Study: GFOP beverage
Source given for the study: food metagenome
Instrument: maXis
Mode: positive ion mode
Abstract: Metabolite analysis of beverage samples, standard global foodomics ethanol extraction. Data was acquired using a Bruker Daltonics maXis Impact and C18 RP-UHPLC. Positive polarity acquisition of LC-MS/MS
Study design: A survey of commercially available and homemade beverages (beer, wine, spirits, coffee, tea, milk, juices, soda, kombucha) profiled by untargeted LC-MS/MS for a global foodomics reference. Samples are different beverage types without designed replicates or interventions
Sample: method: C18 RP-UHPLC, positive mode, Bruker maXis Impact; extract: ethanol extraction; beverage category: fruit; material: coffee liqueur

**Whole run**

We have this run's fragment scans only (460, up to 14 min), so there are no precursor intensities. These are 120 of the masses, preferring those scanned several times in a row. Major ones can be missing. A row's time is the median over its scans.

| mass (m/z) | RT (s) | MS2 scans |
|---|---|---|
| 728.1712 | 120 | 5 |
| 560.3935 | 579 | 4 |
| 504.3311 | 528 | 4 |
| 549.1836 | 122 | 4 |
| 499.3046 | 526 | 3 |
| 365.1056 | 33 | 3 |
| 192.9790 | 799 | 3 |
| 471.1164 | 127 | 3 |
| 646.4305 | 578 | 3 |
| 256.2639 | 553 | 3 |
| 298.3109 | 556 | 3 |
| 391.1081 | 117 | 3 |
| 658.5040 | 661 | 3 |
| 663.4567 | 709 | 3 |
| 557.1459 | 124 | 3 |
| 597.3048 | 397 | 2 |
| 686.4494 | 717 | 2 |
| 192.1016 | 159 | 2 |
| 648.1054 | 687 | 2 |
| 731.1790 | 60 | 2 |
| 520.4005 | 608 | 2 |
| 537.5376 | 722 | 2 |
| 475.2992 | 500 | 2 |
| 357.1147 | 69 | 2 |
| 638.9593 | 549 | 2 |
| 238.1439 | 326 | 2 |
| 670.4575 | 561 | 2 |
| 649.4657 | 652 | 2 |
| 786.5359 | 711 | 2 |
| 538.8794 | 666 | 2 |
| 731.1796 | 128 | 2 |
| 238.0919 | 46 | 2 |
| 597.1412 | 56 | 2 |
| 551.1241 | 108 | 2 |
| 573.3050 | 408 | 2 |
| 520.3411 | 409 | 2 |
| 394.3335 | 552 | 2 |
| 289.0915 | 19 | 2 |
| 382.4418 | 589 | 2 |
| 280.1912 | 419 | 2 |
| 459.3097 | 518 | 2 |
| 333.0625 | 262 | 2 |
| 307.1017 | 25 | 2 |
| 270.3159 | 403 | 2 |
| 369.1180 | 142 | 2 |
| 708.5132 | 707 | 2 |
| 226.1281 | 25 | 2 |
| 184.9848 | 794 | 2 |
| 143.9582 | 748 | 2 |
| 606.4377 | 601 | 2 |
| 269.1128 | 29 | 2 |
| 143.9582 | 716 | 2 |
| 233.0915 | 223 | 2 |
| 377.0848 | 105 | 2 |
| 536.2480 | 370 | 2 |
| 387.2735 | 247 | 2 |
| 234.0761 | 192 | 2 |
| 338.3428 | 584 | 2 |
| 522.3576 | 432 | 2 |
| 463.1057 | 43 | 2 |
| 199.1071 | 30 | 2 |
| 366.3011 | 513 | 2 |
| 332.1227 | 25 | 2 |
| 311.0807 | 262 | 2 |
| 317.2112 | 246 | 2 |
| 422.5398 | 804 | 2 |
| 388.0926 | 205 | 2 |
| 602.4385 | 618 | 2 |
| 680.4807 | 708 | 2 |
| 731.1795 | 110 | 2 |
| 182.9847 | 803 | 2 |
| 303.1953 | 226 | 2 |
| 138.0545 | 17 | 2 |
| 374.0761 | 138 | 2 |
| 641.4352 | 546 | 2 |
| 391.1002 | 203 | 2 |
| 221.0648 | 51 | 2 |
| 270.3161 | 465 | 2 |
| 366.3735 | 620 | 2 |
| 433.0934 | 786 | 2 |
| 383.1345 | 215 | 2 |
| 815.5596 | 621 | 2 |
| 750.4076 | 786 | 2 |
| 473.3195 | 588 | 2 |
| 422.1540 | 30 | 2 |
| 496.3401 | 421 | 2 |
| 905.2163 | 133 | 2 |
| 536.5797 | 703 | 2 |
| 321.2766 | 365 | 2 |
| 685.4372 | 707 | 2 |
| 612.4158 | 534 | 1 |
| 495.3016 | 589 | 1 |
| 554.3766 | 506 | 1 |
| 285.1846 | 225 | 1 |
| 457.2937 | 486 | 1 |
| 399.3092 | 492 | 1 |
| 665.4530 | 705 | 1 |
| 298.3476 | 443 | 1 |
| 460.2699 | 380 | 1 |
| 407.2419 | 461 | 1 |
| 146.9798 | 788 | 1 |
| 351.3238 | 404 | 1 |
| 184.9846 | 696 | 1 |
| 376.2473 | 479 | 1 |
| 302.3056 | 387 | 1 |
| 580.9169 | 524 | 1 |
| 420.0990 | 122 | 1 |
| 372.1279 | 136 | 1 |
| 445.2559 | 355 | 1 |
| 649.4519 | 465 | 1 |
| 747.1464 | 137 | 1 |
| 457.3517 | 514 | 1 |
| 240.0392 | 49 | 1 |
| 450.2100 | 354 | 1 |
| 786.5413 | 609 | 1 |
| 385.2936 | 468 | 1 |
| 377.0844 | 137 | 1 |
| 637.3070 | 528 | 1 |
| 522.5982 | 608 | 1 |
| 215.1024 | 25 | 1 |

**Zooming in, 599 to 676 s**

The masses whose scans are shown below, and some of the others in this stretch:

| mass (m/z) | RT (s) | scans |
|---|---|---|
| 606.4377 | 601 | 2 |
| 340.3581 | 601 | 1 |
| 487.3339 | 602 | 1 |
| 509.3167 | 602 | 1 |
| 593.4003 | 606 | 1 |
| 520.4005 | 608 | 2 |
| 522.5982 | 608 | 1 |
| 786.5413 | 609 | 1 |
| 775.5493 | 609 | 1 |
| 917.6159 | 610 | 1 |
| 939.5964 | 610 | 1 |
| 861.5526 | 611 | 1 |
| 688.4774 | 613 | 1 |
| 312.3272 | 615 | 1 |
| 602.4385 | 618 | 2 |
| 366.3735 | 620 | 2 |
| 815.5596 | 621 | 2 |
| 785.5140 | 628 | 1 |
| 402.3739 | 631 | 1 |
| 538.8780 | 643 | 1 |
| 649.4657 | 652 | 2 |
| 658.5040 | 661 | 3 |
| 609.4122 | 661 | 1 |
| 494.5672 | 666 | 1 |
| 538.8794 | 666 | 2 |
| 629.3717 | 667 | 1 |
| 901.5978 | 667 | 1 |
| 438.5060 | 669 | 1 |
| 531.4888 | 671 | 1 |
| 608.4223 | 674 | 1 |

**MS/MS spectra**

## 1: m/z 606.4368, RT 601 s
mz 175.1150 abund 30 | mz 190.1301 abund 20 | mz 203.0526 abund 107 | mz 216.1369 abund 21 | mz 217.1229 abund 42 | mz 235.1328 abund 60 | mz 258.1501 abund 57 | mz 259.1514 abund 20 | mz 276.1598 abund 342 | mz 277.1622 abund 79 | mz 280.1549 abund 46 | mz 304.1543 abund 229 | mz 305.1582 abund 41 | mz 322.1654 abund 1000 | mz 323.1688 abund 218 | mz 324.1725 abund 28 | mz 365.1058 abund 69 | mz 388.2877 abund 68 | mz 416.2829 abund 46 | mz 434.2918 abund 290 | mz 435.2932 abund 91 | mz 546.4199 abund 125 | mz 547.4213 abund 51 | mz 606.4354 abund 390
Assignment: Formula candidates: C35H60NO7+, score 0.35. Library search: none.

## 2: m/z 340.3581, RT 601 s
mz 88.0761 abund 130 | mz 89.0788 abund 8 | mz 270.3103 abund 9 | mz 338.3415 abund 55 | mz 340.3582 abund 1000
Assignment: C22H46NO+; most likely C22H45NO as [M+H]+. No structure assigned. Confidence 0.98.
Peak assignments: 340.3582 precursor; 88.0761 C4H10NO+
Candidates for C22H45NO [M+H]+, with the chance of each: 11% N-octadecylbutanamide, CCCCCCCCCCCCCCCCCCNC(=O)CCC; 6% 4-octadecylmorpholine, CCCCCCCCCCCCCCCCCCN1CCOCC1; 3% 2-methyl-N-octadecylpropanamide, CCCCCCCCCCCCCCCCCCNC(=O)C(C)C; 80% not listed

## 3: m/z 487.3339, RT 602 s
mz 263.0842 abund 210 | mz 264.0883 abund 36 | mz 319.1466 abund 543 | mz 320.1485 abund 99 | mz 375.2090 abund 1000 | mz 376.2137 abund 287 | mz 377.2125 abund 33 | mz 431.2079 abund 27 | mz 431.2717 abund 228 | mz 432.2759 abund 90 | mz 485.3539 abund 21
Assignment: C30H48O3P+; most likely C30H47O3P as [M+H]+. No structure assigned. Confidence 0.82.
Peak assignments: 431.2717 C26H40O3P+ (C4H8 lost); 375.2090 C22H32O3P+; 319.1466 C18H24O3P+
Candidates for C30H47O3P [M+H]+, with the chance of each: 13% CCP(=O)(Oc1ccc(C(C)(C)C)cc1C(C)(C)C)Oc1ccc(C(C)(C)C)cc1C(C)(C)C (in silico); 6% bis(2,4-ditert-butylphenyl) ethyl phosphite, CCOP(Oc1ccc(C(C)(C)C)cc1C(C)(C)C)Oc1ccc(C(C)(C)C)cc1C(C)(C)C; 4% bis(2,4-ditert-butyl-6-methylphenyl) hydrogen phosphite, Cc1cc(C(C)(C)C)cc(C(C)(C)C)c1OP(O)Oc1c(C)cc(C(C)(C)C)cc1C(C)(C)C; 77% not listed

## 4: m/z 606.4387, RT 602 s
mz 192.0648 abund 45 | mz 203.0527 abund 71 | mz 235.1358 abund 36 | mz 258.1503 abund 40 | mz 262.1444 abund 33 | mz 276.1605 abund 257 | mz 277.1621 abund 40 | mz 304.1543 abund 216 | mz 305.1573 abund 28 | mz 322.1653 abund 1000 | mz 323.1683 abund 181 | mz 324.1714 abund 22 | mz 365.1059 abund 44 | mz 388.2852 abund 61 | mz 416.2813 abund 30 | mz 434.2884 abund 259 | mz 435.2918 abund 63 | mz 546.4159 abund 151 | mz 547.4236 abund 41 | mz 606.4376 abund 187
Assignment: Precursor loses C2H4O2 to 546.4159. Formula candidates: C35H60NO7+, score 0.37; C32H64NO7S+, score 0.15. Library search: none.

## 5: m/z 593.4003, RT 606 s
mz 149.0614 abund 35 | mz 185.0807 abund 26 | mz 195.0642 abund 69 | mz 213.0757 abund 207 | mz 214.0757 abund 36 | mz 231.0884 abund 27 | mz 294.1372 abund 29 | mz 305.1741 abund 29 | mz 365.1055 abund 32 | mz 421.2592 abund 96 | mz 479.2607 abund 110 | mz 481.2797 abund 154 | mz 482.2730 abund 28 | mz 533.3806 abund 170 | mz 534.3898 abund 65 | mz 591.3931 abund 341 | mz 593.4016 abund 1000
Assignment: The ion is C32H58NaO8+. Confidence 0.93.
Peak assignments: 593.4016 precursor; 533.3806 C30H54NaO6+ (C2H4O2 lost); 481.2797 C24H42NaO8+; 479.2607 C24H40NaO8+; 421.2592 C22H38NaO6+; 231.0884 C10H15O6+; 213.0757 C10H13O5+; 185.0807 C9H13O4+

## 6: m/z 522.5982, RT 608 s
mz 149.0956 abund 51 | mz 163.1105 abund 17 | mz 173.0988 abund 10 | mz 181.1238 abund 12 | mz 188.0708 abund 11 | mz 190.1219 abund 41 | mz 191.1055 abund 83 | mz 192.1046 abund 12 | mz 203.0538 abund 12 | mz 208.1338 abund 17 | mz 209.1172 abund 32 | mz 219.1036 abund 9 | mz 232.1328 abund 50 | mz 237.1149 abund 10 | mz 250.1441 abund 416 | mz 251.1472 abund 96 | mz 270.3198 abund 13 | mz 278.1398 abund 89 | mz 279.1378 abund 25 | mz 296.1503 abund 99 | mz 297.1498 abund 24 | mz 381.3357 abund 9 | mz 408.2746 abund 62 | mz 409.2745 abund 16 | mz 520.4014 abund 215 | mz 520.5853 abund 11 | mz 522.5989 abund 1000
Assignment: Tentative composition C36H76N+. This scan alone may not settle the call.

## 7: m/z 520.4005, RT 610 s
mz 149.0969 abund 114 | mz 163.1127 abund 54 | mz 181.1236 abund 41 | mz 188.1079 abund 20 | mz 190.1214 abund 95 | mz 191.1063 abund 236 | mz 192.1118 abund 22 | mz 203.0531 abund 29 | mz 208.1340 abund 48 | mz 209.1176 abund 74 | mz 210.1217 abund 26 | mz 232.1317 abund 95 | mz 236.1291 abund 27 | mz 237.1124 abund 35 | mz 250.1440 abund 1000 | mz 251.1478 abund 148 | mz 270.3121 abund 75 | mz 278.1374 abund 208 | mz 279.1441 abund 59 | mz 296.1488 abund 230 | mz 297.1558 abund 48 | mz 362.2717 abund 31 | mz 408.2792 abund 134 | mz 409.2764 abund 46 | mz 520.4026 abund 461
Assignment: Formula candidates: C28H58NO5S+, score 0.18. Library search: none.

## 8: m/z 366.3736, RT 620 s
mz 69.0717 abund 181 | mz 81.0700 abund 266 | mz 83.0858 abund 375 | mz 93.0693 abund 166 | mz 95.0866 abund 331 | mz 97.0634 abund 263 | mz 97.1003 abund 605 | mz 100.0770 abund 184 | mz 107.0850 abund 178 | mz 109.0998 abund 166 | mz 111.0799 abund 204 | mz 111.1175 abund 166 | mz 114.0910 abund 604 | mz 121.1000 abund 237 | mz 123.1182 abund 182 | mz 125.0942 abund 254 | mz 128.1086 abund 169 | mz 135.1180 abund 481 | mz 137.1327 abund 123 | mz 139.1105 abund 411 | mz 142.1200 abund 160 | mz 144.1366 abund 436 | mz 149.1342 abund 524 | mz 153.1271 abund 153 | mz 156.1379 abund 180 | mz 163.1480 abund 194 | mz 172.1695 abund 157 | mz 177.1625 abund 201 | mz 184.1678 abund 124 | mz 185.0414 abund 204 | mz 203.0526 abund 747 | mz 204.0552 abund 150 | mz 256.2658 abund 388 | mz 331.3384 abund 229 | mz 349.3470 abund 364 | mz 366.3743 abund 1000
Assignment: The ion is C24H48NO+. Confidence 1.00. Likely class: Fatty Acyls.
Peak assignments: 366.3743 precursor; 349.3470 C24H45O+ (NH3 lost); 331.3384 C24H43+ (H2O + NH3 lost); 184.1678 C11H22NO+; 177.1625 C13H21+; 172.1695 C10H22NO+; 163.1480 C12H19+; 156.1379 C9H18NO+; 153.1271 C10H17O+; 144.1366 C8H18NO+; 139.1105 C9H15O+; 137.1327 C10H17+; 135.1180 C10H15+; 125.0942 C8H13O+; 123.1182 C9H15+; 121.1000 C9H13+; 114.0910 C6H12NO+; 111.1175 C8H15+; 111.0799 C7H11O+; 109.0998 C8H13+; 107.0850 C8H11+; 100.0770 C5H10NO+; 97.1003 C7H13+; 97.0634 C6H9O+; 95.0866 C7H11+; 93.0693 C7H9+; 83.0858 C6H11+; 81.0700 C6H9+

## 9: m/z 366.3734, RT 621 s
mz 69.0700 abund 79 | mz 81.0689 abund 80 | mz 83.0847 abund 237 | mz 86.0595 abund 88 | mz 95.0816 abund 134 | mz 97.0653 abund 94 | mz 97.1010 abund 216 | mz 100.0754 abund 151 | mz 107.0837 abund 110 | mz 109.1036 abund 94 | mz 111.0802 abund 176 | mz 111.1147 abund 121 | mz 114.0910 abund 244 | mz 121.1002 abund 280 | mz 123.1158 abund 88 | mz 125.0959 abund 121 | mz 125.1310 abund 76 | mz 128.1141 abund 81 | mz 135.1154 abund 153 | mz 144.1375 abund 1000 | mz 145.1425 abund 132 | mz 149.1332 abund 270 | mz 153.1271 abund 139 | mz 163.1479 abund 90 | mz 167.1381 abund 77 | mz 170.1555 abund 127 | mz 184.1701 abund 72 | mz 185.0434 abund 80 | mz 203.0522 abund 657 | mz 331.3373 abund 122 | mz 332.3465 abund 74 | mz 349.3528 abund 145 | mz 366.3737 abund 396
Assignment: C24H48NO+; most likely C24H47NO as [M+H]+. No structure assigned. Confidence 0.73.
Peak assignments: 366.3737 precursor; 331.3373 C24H43+ (H2O + NH3 lost); 184.1701 C11H22NO+; 163.1479 C12H19+; 153.1271 C10H17O+; 149.1332 C11H17+; 144.1375 C8H18NO+; 135.1154 C10H15+; 125.1310 C9H17+; 125.0959 C8H13O+; 123.1158 C9H15+; 121.1002 C9H13+; 114.0910 C6H12NO+; 111.0802 C7H11O+; 107.0837 C8H11+; 100.0754 C5H10NO+; 97.1010 C7H13+; 97.0653 C6H9O+; 86.0595 C4H8NO+; 83.0847 C6H11+; 81.0689 C6H9+; 69.0700 C5H9+

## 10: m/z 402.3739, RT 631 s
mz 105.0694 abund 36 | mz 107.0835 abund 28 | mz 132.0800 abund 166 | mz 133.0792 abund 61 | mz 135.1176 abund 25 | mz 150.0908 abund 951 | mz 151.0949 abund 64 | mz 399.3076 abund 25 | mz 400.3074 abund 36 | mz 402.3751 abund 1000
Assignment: C27H48NO+; most likely C27H47NO as [M+H]+. No structure assigned. Confidence 0.78.
Peak assignments: 402.3751 precursor; 150.0908 C9H12NO+; 132.0800 C9H10N+
Candidates for C27H47NO [M+H]+, with the chance of each: 18% N-octadecyl-3-phenylpropanamide, CCCCCCCCCCCCCCCCCCNC(=O)CCc1ccccc1; 11% CCCCCCCCCCCCCCCCCCNC(=O)c1ccc(CC)cc1 (in silico); 71% not listed

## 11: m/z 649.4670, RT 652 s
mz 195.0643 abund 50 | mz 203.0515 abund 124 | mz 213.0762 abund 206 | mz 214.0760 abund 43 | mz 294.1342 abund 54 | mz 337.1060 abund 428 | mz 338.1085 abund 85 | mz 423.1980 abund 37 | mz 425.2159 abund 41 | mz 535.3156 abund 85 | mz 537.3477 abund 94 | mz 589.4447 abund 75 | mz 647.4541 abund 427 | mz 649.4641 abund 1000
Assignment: Precursor loses C2H4O2 to 589.4447. Formula candidates: C36H66NaO8+, score 0.09. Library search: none.

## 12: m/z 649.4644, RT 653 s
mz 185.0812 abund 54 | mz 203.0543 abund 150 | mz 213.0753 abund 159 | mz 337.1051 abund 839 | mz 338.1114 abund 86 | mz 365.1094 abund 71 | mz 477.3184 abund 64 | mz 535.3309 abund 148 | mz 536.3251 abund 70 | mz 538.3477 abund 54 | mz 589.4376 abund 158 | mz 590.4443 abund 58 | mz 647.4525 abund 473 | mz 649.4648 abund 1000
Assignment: Precursor loses C2H4O2 to 589.4376. Formula candidates: C36H66NaO8+, score 0.14. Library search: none.

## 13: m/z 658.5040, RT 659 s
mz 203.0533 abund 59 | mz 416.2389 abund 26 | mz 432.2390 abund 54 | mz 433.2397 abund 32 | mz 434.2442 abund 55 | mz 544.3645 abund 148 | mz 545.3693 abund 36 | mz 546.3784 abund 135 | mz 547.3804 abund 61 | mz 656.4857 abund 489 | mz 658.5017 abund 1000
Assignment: Formula candidates: C40H68NO6+, score 0.58. Under C40H68NO6+: peaks explained: 546.3784 C32H52NO6+, 544.3645 C32H50NO6+, 432.2390 C24H34NO6+, 416.2389 C24H34NO5+, 203.0533 C8H11O6+. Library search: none.

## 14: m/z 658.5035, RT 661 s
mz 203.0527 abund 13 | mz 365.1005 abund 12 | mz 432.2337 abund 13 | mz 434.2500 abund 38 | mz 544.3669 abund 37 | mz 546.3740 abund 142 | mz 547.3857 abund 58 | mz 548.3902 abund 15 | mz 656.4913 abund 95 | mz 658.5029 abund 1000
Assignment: Formula candidates: C40H68NO6+, score 0.29. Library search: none.

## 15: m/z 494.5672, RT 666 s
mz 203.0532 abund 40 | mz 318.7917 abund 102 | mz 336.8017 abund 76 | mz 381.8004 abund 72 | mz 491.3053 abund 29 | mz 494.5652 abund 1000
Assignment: Reads as inorganic or metal-containing ion. This scan alone may not settle the call. Confidence 0.76.

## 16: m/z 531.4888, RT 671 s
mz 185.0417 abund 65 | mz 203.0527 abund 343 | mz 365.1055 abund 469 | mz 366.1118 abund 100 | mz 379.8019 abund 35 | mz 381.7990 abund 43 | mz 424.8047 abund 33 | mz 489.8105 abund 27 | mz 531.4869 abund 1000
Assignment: The ion is C32H64N2NaO2+. Another ion of the same compound would help confirm this.

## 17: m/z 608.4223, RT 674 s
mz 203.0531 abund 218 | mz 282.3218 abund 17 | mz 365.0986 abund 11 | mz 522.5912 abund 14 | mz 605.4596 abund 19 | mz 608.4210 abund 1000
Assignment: Tentative composition C36H60NNaO3P+. Another ion of the same compound would help confirm this.

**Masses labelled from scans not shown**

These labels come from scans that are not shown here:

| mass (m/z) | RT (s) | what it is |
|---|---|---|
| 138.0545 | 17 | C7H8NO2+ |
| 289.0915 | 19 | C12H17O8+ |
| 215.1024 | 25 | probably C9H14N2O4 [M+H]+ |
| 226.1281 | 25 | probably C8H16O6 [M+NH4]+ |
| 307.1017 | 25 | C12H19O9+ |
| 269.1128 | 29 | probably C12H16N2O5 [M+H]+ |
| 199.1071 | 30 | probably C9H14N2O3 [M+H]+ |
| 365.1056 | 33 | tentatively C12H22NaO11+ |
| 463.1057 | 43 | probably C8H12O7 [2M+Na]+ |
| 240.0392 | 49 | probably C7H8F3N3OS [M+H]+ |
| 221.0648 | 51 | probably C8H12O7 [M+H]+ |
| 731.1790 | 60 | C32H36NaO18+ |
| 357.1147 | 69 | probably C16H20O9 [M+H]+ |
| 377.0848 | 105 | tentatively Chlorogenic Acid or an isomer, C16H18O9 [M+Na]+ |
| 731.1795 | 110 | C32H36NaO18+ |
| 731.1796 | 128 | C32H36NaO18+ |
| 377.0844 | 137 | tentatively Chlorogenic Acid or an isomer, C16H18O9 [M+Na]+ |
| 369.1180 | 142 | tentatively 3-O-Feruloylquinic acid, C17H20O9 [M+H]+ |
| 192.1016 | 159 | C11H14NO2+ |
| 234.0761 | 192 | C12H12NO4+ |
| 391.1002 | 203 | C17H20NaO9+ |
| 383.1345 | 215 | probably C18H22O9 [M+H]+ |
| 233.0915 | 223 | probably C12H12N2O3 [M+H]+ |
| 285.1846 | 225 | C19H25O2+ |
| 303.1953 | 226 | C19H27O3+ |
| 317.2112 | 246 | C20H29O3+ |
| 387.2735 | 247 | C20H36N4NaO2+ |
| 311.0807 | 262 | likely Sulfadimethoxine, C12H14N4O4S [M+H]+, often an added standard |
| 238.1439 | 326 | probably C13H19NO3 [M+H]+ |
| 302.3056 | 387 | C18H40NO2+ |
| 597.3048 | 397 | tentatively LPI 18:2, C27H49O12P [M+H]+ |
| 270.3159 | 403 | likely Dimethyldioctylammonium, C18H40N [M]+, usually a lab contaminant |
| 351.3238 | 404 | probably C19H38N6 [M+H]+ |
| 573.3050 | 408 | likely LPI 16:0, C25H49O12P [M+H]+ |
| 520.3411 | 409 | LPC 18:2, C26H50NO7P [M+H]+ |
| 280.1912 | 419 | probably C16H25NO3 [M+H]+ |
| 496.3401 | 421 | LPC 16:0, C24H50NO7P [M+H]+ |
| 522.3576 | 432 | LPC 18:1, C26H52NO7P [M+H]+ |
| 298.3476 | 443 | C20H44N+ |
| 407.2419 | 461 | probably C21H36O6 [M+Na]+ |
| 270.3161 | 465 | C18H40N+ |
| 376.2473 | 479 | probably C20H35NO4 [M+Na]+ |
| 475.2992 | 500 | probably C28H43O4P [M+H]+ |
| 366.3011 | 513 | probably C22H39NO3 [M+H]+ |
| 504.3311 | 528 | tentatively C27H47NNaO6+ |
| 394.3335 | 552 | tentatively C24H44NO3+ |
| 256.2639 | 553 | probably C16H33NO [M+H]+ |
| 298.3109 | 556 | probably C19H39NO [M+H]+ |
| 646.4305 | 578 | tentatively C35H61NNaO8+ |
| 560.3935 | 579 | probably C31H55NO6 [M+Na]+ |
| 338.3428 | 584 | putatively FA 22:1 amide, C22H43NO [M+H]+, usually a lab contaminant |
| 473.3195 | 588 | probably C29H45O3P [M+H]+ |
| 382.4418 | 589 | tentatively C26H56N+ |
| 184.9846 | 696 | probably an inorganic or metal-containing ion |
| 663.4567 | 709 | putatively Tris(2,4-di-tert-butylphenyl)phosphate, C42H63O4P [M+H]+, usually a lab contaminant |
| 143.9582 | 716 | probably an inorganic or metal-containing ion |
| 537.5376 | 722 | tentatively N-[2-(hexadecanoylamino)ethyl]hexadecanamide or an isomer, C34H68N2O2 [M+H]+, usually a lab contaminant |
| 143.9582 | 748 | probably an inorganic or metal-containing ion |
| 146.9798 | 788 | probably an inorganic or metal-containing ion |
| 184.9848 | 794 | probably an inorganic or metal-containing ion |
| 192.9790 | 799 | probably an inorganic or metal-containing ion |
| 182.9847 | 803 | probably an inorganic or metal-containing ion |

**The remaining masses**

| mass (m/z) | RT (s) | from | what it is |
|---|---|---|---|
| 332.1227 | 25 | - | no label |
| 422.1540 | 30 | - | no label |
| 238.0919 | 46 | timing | probably [M+NH4]+ of the molecule that gives 221.0648 (C8H12O7) |
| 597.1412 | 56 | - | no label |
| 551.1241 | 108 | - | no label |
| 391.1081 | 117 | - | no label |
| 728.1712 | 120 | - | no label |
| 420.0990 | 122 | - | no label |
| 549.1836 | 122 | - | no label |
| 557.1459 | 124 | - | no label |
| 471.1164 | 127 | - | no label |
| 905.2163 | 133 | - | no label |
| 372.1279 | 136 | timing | probably [M+NH4]+ of the molecule that gives 377.0844 (tentatively Chlorogenic Acid or an isomer) |
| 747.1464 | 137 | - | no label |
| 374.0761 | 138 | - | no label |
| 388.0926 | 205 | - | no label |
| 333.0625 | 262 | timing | probably [M+Na]+ of the molecule that gives 311.0807 (likely Sulfadimethoxine), often an added standard |
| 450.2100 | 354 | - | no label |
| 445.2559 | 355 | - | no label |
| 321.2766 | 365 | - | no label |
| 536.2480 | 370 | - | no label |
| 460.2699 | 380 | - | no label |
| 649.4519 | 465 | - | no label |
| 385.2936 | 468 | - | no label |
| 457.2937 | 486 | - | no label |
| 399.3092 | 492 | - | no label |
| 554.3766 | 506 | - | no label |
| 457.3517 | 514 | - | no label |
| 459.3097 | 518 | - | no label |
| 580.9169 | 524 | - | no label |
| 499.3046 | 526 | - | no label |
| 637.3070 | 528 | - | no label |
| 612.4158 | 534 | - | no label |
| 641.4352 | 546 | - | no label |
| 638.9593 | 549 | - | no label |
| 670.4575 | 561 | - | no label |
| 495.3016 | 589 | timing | probably [M+Na]+ of the molecule that gives 473.3195 (C29H45O3P) |
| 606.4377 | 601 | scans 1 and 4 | no label |
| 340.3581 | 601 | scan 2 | probably C22H45NO [M+H]+ |
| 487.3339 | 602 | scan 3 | probably C30H47O3P [M+H]+ |
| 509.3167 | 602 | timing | probably [M+Na]+ of the molecule that gives 487.3339 (C30H47O3P) |
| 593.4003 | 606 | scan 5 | C32H58NaO8+ |
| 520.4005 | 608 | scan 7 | no label |
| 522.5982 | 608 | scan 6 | tentatively C36H76N+ |
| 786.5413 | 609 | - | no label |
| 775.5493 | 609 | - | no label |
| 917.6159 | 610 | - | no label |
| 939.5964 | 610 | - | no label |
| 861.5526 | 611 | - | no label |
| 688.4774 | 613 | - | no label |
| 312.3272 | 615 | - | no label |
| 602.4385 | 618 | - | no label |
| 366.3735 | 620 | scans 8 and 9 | probably C24H47NO [M+H]+ |
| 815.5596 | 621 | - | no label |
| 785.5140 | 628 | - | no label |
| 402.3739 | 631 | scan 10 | probably C27H47NO [M+H]+ |
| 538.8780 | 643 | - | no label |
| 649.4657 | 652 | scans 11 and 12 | no label |
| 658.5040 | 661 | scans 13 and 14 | no label |
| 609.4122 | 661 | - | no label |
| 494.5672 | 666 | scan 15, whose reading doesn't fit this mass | no label |
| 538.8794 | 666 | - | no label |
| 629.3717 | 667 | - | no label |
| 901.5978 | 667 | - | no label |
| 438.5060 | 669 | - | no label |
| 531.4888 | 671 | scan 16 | probably C32H64N2NaO2+ |
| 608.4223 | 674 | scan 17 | tentatively C36H60NNaO3P+ |
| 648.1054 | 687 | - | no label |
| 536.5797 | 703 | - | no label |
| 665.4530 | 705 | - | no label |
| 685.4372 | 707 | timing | probably [M+Na]+ of the molecule that gives 663.4567 (putatively Tris(2,4-di-tert-butylphenyl)phosphate), usually a lab contaminant |
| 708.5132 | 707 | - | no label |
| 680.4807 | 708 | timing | probably [M+NH4]+ of the molecule that gives 663.4567 (putatively Tris(2,4-di-tert-butylphenyl)phosphate), usually a lab contaminant |
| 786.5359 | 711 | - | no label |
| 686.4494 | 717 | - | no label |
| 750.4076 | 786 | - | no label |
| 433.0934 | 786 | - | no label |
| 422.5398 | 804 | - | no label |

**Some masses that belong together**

- At 51 s, 2 masses probably come from one molecule, C8H12O7: 221.0648 [M+H]+ and 238.0919 [M+NH4]+.
- At 137 s, 2 masses probably come from one molecule, tentatively Chlorogenic Acid or an isomer (C16H18O9): 377.0844 [M+Na]+ and 372.1279 [M+NH4]+.
- At 262 s, 2 masses probably come from one molecule, likely Sulfadimethoxine (C12H14N4O4S), often an added standard: 311.0807 [M+H]+ and 333.0625 [M+Na]+.
- At 588 s, 2 masses probably come from one molecule, C29H45O3P: 473.3195 [M+H]+ and 495.3016 [M+Na]+.
- At 602 s, 2 masses probably come from one molecule, C30H47O3P: 487.3339 [M+H]+ and 509.3167 [M+Na]+.
- At 709 s, 3 masses probably come from one molecule, putatively Tris(2,4-di-tert-butylphenyl)phosphate (C42H63O4P), usually a lab contaminant: 663.4567 [M+H]+, 685.4372 [M+Na]+ and 680.4807 [M+NH4]+.